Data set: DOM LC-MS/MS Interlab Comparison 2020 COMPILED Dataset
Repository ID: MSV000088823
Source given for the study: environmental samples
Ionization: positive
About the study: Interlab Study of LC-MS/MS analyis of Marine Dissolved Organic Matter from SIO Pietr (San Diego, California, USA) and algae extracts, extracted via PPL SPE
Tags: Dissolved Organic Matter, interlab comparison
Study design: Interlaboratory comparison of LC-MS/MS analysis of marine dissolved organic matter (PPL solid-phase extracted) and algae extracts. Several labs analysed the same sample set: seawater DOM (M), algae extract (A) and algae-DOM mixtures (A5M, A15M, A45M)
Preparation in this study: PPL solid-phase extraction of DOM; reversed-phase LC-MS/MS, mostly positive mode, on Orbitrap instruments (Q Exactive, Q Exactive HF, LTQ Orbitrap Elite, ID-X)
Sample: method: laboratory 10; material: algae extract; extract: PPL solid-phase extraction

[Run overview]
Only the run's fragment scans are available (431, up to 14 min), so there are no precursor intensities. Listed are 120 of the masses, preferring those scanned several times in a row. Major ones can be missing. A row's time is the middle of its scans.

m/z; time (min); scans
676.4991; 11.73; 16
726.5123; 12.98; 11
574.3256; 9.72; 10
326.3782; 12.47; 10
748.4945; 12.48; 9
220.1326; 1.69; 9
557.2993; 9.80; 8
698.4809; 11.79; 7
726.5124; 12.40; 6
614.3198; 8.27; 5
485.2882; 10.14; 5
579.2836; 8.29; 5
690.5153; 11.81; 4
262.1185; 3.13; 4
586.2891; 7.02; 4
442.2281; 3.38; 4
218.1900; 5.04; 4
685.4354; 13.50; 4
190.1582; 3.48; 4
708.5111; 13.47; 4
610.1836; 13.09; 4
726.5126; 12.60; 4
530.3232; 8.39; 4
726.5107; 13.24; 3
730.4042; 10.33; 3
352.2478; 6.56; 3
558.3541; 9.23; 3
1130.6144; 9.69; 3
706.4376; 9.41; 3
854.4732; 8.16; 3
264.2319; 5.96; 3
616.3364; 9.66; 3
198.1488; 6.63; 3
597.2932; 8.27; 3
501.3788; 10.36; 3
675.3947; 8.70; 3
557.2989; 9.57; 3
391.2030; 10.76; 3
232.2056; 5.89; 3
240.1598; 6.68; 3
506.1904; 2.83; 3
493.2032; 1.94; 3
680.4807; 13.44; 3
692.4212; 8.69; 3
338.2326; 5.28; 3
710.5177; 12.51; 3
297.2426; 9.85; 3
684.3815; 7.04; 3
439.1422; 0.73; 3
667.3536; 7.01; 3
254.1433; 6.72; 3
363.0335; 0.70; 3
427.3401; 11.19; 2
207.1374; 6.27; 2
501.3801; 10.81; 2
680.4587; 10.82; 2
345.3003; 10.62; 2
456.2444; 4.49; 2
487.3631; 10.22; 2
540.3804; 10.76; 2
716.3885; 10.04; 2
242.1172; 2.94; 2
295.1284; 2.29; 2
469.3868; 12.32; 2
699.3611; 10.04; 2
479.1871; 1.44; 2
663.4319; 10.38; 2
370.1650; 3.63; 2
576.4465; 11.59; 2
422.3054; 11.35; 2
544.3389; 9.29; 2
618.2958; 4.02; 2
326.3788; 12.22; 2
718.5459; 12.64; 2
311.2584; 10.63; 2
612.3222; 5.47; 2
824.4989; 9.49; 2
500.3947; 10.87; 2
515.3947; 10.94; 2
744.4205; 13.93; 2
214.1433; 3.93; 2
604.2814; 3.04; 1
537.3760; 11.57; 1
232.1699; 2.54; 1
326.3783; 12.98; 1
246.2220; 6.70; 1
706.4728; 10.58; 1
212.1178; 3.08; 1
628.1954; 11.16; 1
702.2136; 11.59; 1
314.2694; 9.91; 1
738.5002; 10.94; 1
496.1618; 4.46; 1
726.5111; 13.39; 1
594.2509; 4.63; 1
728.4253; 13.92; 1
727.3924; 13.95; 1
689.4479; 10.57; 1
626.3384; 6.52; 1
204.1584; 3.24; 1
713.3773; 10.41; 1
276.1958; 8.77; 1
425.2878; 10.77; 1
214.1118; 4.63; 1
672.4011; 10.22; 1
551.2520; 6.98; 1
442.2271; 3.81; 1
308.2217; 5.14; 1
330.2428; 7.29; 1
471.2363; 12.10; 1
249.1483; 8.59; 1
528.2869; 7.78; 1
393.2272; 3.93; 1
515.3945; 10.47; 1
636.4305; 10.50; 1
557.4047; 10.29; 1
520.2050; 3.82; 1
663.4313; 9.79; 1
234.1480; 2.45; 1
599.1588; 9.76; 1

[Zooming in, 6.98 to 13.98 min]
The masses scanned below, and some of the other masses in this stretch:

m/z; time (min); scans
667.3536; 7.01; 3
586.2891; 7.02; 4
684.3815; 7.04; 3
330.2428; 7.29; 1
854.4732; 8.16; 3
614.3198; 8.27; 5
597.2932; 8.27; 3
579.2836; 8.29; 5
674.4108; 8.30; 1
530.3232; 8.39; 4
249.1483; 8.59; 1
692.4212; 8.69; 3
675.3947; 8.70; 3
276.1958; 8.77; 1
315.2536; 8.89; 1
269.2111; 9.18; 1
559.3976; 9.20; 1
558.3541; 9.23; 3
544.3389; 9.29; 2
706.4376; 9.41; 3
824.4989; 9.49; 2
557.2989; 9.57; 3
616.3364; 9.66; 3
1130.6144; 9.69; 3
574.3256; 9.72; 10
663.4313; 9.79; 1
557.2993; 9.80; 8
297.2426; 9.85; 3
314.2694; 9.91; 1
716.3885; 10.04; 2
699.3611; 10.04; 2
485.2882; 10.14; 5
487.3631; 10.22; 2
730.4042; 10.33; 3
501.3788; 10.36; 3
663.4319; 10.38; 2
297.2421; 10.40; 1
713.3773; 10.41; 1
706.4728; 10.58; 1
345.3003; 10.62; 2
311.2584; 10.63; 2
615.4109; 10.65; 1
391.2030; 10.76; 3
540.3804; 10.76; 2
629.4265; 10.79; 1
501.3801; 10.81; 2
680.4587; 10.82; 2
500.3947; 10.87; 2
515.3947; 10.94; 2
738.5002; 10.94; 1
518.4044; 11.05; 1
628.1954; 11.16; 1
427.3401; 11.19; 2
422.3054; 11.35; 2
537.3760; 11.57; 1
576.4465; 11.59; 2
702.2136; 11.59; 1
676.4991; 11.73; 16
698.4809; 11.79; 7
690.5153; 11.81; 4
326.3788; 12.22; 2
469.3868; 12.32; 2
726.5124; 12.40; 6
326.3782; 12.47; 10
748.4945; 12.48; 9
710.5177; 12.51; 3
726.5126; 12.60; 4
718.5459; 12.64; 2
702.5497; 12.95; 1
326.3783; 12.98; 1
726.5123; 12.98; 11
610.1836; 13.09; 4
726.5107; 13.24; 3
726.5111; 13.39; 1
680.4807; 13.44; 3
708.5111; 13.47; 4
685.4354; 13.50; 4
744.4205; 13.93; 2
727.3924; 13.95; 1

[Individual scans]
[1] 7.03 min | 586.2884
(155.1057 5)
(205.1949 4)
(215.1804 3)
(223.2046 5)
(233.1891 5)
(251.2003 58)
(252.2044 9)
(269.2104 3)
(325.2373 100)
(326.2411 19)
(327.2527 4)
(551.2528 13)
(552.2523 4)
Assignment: Tentative composition C25H48NO12S+.
Peak assignments:
251.2003 C16H27O2+
325.2373 C19H33O4+
327.2527 C19H35O4+
551.2528 C25H43O11S+ loss of H2O + NH3

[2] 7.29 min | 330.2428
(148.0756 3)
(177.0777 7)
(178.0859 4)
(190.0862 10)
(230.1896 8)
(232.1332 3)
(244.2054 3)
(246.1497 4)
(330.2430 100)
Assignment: The ion is C21H32NO2+.
Peak assignments:
148.0756 C9H10NO+
177.0777 C10H11NO2+•
178.0859 C10H12NO2+
190.0862 C11H12NO2+
230.1896 C16H24N+
232.1332 C14H18NO2+ loss of C7H14
244.2054 C17H26N+ loss of C4H6O2
246.1497 C15H20NO2+ loss of C6H12
330.2430 C21H32NO2+ precursor

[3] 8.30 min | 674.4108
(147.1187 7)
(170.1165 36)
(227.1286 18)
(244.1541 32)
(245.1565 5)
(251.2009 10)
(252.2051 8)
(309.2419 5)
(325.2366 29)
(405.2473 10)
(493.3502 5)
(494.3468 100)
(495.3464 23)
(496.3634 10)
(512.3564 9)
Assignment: Tentative composition C34H60NO12+.
Peak assignments:
227.1286 C12H19O4+
244.1541 C12H22NO4+
251.2009 C16H27O2+
309.2419 C19H33O3+
325.2366 C19H33O4+
405.2473 C20H37O8+
494.3468 C28H48NO6+
495.3464 C32H47O4+
496.3634 C28H50NO6+

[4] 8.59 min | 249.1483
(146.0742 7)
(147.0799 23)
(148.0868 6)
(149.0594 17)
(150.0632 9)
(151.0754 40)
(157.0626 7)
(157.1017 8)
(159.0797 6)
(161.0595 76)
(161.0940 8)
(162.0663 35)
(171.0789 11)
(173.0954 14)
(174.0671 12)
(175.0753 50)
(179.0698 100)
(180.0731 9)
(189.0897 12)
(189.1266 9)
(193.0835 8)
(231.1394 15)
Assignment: C15H21O3+; most likely C15H20O3 as [M+H]+. No structure assigned.
Peak assignments:
147.0799 C10H11O+
149.0594 C9H9O2+
151.0754 C9H11O2+ loss of C6H10O
157.1017 C12H13+ loss of C3H8O3
159.0797 C11H11O+ loss of C4H10O2
161.0595 C10H9O2+ loss of C5H12O
173.0954 C12H13O+ loss of C3H8O2
174.0671 C11H10O2+•
175.0753 C11H11O2+ loss of C4H10O
179.0698 C10H11O3+ loss of C5H10
189.1266 C13H17O+ loss of C2H4O2

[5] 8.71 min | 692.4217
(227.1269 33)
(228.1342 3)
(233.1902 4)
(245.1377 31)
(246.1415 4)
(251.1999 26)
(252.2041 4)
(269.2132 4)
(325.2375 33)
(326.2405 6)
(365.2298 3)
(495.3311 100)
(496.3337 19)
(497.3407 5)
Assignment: C34H62NO13+; most likely C34H58O13 as [M+NH4]+. No structure assigned.
Peak assignments:
233.1902 C16H25O+
245.1377 C12H21O5+
251.1999 C16H27O2+
325.2375 C19H33O4+
495.3311 C28H47O7+

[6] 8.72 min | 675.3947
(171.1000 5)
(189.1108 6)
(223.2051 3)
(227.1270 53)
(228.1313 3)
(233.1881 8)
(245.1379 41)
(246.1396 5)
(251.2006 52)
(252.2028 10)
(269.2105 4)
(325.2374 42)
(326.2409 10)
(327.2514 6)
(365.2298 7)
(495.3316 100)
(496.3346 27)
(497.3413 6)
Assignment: Comes out with scan 5, and the two masses fit one molecule, C34H58O13, as [M+NH4]+ there and [M+H]+ here. The ion is then C34H59O13+.
Peak assignments:
227.1270 C12H19O4+
245.1379 C12H21O5+
251.2006 C16H27O2+
269.2105 C16H29O3+
325.2374 C19H33O4+
495.3316 C28H47O7+

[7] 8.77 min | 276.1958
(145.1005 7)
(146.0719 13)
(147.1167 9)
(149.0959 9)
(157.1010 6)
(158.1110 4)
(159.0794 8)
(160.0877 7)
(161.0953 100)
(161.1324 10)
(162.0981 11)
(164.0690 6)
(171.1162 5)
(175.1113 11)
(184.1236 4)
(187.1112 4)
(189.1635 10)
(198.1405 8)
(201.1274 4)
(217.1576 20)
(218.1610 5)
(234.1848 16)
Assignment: The ion is C17H26NO2+.
Peak assignments:
145.1005 C11H13+
146.0719 C10H10O+•
147.1167 C11H15+
149.0959 C10H13O+
157.1010 C12H13+
161.0953 C11H13O+
161.1324 C12H17+
171.1162 C13H15+
175.1113 C12H15O+
187.1112 C13H15O+ loss of C4H11NO
189.1635 C14H21+ loss of C3H5NO2
234.1848 C15H24NO+ loss of C2H2O

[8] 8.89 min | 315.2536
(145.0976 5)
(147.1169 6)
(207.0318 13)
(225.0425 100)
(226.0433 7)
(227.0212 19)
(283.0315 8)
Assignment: Not annotated.

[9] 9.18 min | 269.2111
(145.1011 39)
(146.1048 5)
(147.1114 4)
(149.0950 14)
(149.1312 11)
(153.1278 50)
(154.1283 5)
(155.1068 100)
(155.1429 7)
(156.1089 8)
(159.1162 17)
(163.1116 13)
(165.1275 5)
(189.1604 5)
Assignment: Tentative composition C16H29O3+.
Peak assignments:
145.1011 C11H13+
153.1278 C10H17O+
155.1068 C9H15O2+
155.1429 C10H19O+
165.1275 C11H17O+

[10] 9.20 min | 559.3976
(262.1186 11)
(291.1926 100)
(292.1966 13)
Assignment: Tentative composition C32H56NaO6+.
Peak assignments:
262.1186 C13H19NaO4+•
291.1926 C16H28NaO3+

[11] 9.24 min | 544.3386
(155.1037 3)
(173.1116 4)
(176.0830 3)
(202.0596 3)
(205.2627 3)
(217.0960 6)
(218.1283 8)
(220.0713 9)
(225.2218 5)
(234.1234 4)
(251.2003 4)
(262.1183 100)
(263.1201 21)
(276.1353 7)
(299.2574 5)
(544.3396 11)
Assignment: Ranked ion formulas (unconfirmed): C26H52NNaO7P+ 0.44.

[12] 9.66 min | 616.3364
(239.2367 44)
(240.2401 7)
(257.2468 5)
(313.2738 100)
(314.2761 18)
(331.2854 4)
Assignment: Tentative composition C27H54NO12S+.
Peak assignments:
239.2367 C16H31O+
257.2468 C16H33O2+
313.2738 C19H37O3+
331.2854 C19H39O4+

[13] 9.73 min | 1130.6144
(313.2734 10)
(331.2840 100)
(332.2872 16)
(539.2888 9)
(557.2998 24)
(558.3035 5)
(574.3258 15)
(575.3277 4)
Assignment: A weak lead: SQMG 16:0, C25H48O11S, [2M+NH4]+. Another ion of the same compound would help confirm this.
Peak assignments:
313.2734 C19H37O3+
331.2840 C19H39O4+

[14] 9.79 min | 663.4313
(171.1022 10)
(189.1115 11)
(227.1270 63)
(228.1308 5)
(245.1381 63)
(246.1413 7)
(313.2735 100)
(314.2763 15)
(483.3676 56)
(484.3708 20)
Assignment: C34H63O12+; most likely C34H62O12 as [M+H]+. No structure assigned.
Peak assignments:
171.1022 C9H15O3+
189.1115 C9H17O4+
227.1270 C12H19O4+
245.1381 C12H21O5+
313.2735 C19H37O3+
483.3676 C28H51O6+

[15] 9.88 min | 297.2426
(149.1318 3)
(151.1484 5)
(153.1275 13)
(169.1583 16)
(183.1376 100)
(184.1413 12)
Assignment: The ion is C18H33O3+.
Peak assignments:
151.1484 C11H19+
153.1275 C10H17O+
169.1583 C11H21O+
183.1376 C11H19O2+

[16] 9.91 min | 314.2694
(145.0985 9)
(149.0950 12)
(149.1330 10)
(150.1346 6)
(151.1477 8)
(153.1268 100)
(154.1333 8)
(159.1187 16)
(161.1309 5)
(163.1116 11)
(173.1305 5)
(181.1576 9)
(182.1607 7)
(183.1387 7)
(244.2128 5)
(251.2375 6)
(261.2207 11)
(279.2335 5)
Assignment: Tentative composition C18H36NO3+. Another ion of the same compound would help confirm this.
Peak assignments:
149.1330 C11H17+
151.1477 C11H19+
153.1268 C10H17O+
163.1116 C11H15O+
183.1387 C11H19O2+
251.2375 C17H31O+ loss of CH5NO2
261.2207 C18H29O+ loss of 2 H2O + NH3

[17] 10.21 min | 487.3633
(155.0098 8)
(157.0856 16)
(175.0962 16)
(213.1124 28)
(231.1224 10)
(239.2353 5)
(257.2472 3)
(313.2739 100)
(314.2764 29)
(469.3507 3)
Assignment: Tentative composition C27H51O7+.
Peak assignments:
157.0856 C8H13O3+
175.0962 C8H15O4+
213.1124 C11H17O4+
231.1224 C11H19O5+
313.2739 C19H37O3+

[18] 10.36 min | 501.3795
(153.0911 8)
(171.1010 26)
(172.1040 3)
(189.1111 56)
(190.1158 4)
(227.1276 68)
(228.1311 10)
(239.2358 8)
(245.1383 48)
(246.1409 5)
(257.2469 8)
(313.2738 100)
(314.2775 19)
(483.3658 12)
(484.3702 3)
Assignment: Tentative composition C28H53O7+.
Peak assignments:
153.0911 C9H13O2+
171.1010 C9H15O3+
227.1276 C12H19O4+
245.1383 C12H21O5+
257.2469 C16H33O2+
313.2738 C19H37O3+

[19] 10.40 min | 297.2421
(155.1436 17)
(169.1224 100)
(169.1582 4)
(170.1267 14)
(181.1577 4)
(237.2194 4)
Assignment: The ion is C18H33O3+.
Peak assignments:
155.1436 C10H19O+
169.1224 C10H17O2+
169.1582 C11H21O+

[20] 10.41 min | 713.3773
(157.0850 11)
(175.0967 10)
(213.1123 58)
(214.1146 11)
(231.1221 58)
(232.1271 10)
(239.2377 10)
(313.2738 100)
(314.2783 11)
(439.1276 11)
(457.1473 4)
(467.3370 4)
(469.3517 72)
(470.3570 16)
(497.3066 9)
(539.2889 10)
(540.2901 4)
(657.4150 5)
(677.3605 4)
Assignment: A weak lead: SQDG 24:1;O2, C33H60O14S, [M+H]+. Another ion of the same compound would help confirm this.
Peak assignments:
175.0967 C8H15O4+
213.1123 C11H17O4+
231.1221 C11H19O5+
239.2377 C16H31O+
313.2738 C19H37O3+
439.1276 C17H27O11S+
467.3370 C27H47O6+
539.2889 C25H47O10S+

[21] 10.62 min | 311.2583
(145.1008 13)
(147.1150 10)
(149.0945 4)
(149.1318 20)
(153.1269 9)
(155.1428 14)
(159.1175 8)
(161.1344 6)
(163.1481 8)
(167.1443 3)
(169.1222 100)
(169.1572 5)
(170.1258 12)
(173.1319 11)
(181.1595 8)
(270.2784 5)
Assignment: The ion is C19H35O3+.
Peak assignments:
145.1008 C11H13+
149.1318 C11H17+
153.1269 C10H17O+
155.1428 C10H19O+
159.1175 C12H15+
163.1481 C12H19+
169.1222 C10H17O2+
181.1595 C12H21O+

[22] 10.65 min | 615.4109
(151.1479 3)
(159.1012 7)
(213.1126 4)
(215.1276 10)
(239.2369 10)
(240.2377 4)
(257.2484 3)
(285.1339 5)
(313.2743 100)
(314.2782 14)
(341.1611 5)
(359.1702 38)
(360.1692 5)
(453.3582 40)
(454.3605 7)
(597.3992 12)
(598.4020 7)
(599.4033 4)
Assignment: Precursor loses H2O to 597.3992, C6H10O5 to 453.3582. Ranked ion formulas (unconfirmed): C34H55N4O6+ 0.30.

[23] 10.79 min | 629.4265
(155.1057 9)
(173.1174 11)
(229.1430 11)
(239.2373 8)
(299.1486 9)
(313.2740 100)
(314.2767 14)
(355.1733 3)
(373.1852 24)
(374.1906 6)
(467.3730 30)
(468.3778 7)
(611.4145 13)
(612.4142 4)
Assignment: Tentative composition C34H61O10+.
Peak assignments:
173.1174 C9H17O3+
229.1430 C12H21O4+
239.2373 C16H31O+
299.1486 C15H23O6+
313.2740 C19H37O3+
373.1852 C18H29O8+
467.3730 C28H51O5+
611.4145 C34H59O9+ loss of H2O

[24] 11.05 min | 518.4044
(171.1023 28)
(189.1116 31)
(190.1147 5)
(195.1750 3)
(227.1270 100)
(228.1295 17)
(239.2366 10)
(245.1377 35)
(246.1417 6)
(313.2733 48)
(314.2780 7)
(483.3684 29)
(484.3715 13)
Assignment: Tentative composition C28H56NO7+.
Peak assignments:
171.1023 C9H15O3+
189.1116 C9H17O4+
227.1270 C12H19O4+
239.2366 C16H31O+
245.1377 C12H21O5+
313.2733 C19H37O3+
483.3684 C28H51O6+ loss of H2O + NH3

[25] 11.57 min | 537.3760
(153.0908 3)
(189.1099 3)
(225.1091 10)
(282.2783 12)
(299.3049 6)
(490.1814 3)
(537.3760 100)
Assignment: Tentative composition C29H54NaO7+.

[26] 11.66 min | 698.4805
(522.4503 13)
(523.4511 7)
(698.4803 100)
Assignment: C36H69NNaO10+; most likely C36H69NO10 as [M+Na]+. No structure assigned. Another ion of the same compound would help confirm this.
Peak assignments:
522.4503 C30H61NNaO4+
698.4803 C36H69NNaO10+ precursor

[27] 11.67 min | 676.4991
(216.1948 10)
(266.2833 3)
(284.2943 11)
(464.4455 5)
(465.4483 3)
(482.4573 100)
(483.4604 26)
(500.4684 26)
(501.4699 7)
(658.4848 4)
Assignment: Appears at about the same time as scan 26, and together they fit one molecule, C36H69NO10, as [M+Na]+ there and [M+H]+ here. The ion is then C36H70NO10+.
Peak assignments:
284.2943 C18H38NO+
464.4455 C30H58NO2+
482.4573 C30H60NO3+
500.4684 C30H62NO4+
Possible structures for C36H69NO10 [M+H]+ (probability):
CCCCCCCCCCCCCCCC(O)C(COC1OC(C(=O)O)C(O)C(O)C1O)NC(=O)C(O)CCCCCCCCCC (in silico), p=0.19
not listed, p=0.81

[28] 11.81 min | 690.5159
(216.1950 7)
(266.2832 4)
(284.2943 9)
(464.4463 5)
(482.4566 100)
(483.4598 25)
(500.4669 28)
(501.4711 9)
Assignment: A weak lead: HexCer 31:1;O4, C37H71NO10, [M+H]+.
Peak assignments:
216.1950 C12H26NO2+
284.2943 C18H38NO+
464.4463 C30H58NO2+
482.4566 C30H60NO3+
500.4669 C30H62NO4+

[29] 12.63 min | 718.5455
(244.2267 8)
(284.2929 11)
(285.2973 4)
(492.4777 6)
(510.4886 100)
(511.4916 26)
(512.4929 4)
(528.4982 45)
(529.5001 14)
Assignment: C39H76NO10+; most likely C39H75NO10 as [M+H]+. No structure assigned. Likely class: Sphingolipids.
Peak assignments:
244.2267 C14H30NO2+
492.4777 C32H62NO2+
510.4886 C32H64NO3+
528.4982 C32H66NO4+
Possible structures for C39H75NO10 [M+H]+ (probability):
CCCCCCCCCCCCCCCC(O)C(COC1OC(C(=O)OC)C(O)C(O)C1O)NC(=O)C(O)CCCCCCCCCCCC, p=0.16
not listed, p=0.84

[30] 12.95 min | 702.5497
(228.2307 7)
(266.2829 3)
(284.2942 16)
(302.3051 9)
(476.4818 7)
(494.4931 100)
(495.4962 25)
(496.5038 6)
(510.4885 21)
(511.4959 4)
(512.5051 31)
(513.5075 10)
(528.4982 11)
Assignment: Tentative composition C39H76NO9+.
Peak assignments:
284.2942 C18H38NO+
302.3051 C18H40NO2+
476.4818 C32H62NO+
494.4931 C32H64NO2+
510.4885 C32H64NO3+
512.5051 C32H66NO3+
528.4982 C32H66NO4+

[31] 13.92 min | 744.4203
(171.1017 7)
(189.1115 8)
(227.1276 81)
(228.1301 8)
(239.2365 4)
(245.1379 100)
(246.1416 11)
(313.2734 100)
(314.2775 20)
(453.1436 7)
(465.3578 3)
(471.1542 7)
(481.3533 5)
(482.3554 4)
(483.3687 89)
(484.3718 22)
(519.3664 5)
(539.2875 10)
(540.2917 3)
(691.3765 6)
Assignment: A weak lead: SQDG 25:1;O2, C34H62O14S, [M+NH4]+.
Peak assignments:
171.1017 C9H15O3+
189.1115 C9H17O4+
227.1276 C12H19O4+
239.2365 C16H31O+
245.1379 C12H21O5+
313.2734 C19H37O3+
471.1542 C18H31O12S+
481.3533 C28H49O6+
483.3687 C28H51O6+
519.3664 C31H51O6+
539.2875 C25H47O10S+

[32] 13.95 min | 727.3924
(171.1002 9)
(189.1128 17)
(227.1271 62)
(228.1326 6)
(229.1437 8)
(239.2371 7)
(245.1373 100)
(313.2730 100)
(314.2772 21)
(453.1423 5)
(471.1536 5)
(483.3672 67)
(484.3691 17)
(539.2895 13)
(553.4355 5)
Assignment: Comes out with scan 31, and the two masses fit one molecule, C34H62O14S, as [M+NH4]+ there and [M+H]+ here. So this ion is probably C34H63O14S+.
Peak assignments:
189.1128 C9H17O4+
227.1271 C12H19O4+
229.1437 C12H21O4+
239.2371 C16H31O+
313.2730 C19H37O3+
453.1423 C18H29O11S+
471.1536 C18H31O12S+
539.2895 C25H47O10S+

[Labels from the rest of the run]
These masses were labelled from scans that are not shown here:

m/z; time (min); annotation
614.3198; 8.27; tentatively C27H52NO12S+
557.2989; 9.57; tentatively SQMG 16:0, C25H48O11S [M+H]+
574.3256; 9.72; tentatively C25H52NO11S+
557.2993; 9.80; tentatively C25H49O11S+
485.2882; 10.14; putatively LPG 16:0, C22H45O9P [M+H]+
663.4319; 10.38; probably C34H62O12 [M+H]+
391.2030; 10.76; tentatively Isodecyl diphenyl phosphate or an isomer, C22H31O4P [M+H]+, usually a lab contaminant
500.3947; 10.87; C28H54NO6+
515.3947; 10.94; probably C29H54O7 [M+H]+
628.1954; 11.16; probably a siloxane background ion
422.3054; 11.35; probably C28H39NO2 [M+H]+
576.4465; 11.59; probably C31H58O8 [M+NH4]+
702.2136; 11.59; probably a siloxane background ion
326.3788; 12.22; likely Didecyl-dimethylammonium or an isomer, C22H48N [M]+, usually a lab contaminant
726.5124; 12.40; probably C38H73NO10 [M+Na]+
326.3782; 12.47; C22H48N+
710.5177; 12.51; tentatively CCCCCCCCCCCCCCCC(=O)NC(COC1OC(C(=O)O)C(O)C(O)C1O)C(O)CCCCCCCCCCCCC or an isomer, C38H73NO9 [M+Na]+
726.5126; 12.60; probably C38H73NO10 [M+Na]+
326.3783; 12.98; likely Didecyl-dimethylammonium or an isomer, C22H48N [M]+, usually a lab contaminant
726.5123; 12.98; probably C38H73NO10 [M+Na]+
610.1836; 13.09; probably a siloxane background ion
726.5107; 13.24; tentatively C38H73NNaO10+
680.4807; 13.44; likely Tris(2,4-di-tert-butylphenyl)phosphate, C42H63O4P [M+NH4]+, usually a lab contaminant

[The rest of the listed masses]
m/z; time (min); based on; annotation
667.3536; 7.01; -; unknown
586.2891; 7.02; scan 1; tentatively C25H48NO12S+
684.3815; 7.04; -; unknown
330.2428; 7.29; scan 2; C21H32NO2+
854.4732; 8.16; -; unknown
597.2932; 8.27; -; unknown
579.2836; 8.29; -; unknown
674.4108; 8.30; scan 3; tentatively C34H60NO12+
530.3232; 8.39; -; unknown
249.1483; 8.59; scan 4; probably C15H20O3 [M+H]+
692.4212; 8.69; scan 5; probably C34H58O13 [M+NH4]+
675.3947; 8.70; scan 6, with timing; probably [M+H]+ of the molecule that gives 692.4212 (C34H58O13)
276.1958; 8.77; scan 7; C17H26NO2+
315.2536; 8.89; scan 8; unknown
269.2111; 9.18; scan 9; tentatively C16H29O3+
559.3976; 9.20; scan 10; tentatively C32H56NaO6+
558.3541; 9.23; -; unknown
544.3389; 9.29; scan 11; unknown
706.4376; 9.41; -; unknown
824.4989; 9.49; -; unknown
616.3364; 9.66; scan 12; tentatively C27H54NO12S+
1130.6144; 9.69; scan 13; tentatively SQMG 16:0, C25H48O11S [2M+NH4]+
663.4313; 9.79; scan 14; probably C34H62O12 [M+H]+
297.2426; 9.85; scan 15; C18H33O3+
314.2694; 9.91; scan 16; tentatively C18H36NO3+
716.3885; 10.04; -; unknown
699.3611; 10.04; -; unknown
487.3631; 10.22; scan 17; tentatively C27H51O7+
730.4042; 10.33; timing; probably [M+NH4]+ of the molecule that gives 713.3773 (tentatively SQDG 24:1;O2)
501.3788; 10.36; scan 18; tentatively C28H53O7+
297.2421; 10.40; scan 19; C18H33O3+
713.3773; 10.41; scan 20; tentatively SQDG 24:1;O2, C33H60O14S [M+H]+
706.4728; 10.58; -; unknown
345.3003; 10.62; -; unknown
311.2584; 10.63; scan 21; C19H35O3+
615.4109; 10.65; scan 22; unknown
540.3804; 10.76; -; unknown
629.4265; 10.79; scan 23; tentatively C34H61O10+
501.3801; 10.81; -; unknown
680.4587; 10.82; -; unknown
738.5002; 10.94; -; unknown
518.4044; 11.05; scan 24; tentatively C28H56NO7+
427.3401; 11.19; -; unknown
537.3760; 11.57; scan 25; tentatively C29H54NaO7+
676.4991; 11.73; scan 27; probably C36H69NO10 [M+H]+
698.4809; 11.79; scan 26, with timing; probably [M+Na]+ of the molecule that gives 676.4991 (C36H69NO10)
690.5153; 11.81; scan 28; tentatively HexCer 31:1;O4, C37H71NO10 [M+H]+
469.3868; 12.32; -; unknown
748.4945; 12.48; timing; probably [M+2Na-H]+ of the molecule that gives 726.5124 (C38H73NO10)
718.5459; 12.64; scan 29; probably C39H75NO10 [M+H]+
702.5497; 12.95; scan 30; tentatively C39H76NO9+
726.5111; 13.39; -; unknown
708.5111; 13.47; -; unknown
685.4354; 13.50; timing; probably [M+Na]+ of the molecule that gives 680.4807 (likely Tris(2,4-di-tert-butylphenyl)phosphate), usually a lab contaminant
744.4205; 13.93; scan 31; tentatively SQDG 25:1;O2, C34H62O14S [M+NH4]+
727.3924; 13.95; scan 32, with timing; probably [M+H]+ of the molecule that gives 744.4205 (tentatively SQDG 25:1;O2)

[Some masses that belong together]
- At 8.69 min, 2 masses probably come from one molecule, C34H58O13: 692.4212 [M+NH4]+ and 675.3947 [M+H]+.
- At 10.41 min, 2 masses probably come from one molecule, tentatively SQDG 24:1;O2 (C33H60O14S): 713.3773 [M+H]+ and 730.4042 [M+NH4]+.
- At 11.73 min, 2 masses probably come from one molecule, C36H69NO10: 676.4991 [M+H]+ and 698.4809 [M+Na]+.
- At 12.40 min, 2 masses probably come from one molecule, C38H73NO10: 726.5124 [M+Na]+ and 748.4945 [M+2Na-H]+.
- At 13.44 min, 2 masses probably come from one molecule, likely Tris(2,4-di-tert-butylphenyl)phosphate (C42H63O4P), usually a lab contaminant: 680.4807 [M+NH4]+ and 685.4354 [M+Na]+.
- At 13.93 min, 2 masses probably come from one molecule, tentatively SQDG 25:1;O2 (C34H62O14S): 744.4205 [M+NH4]+ and 727.3924 [M+H]+.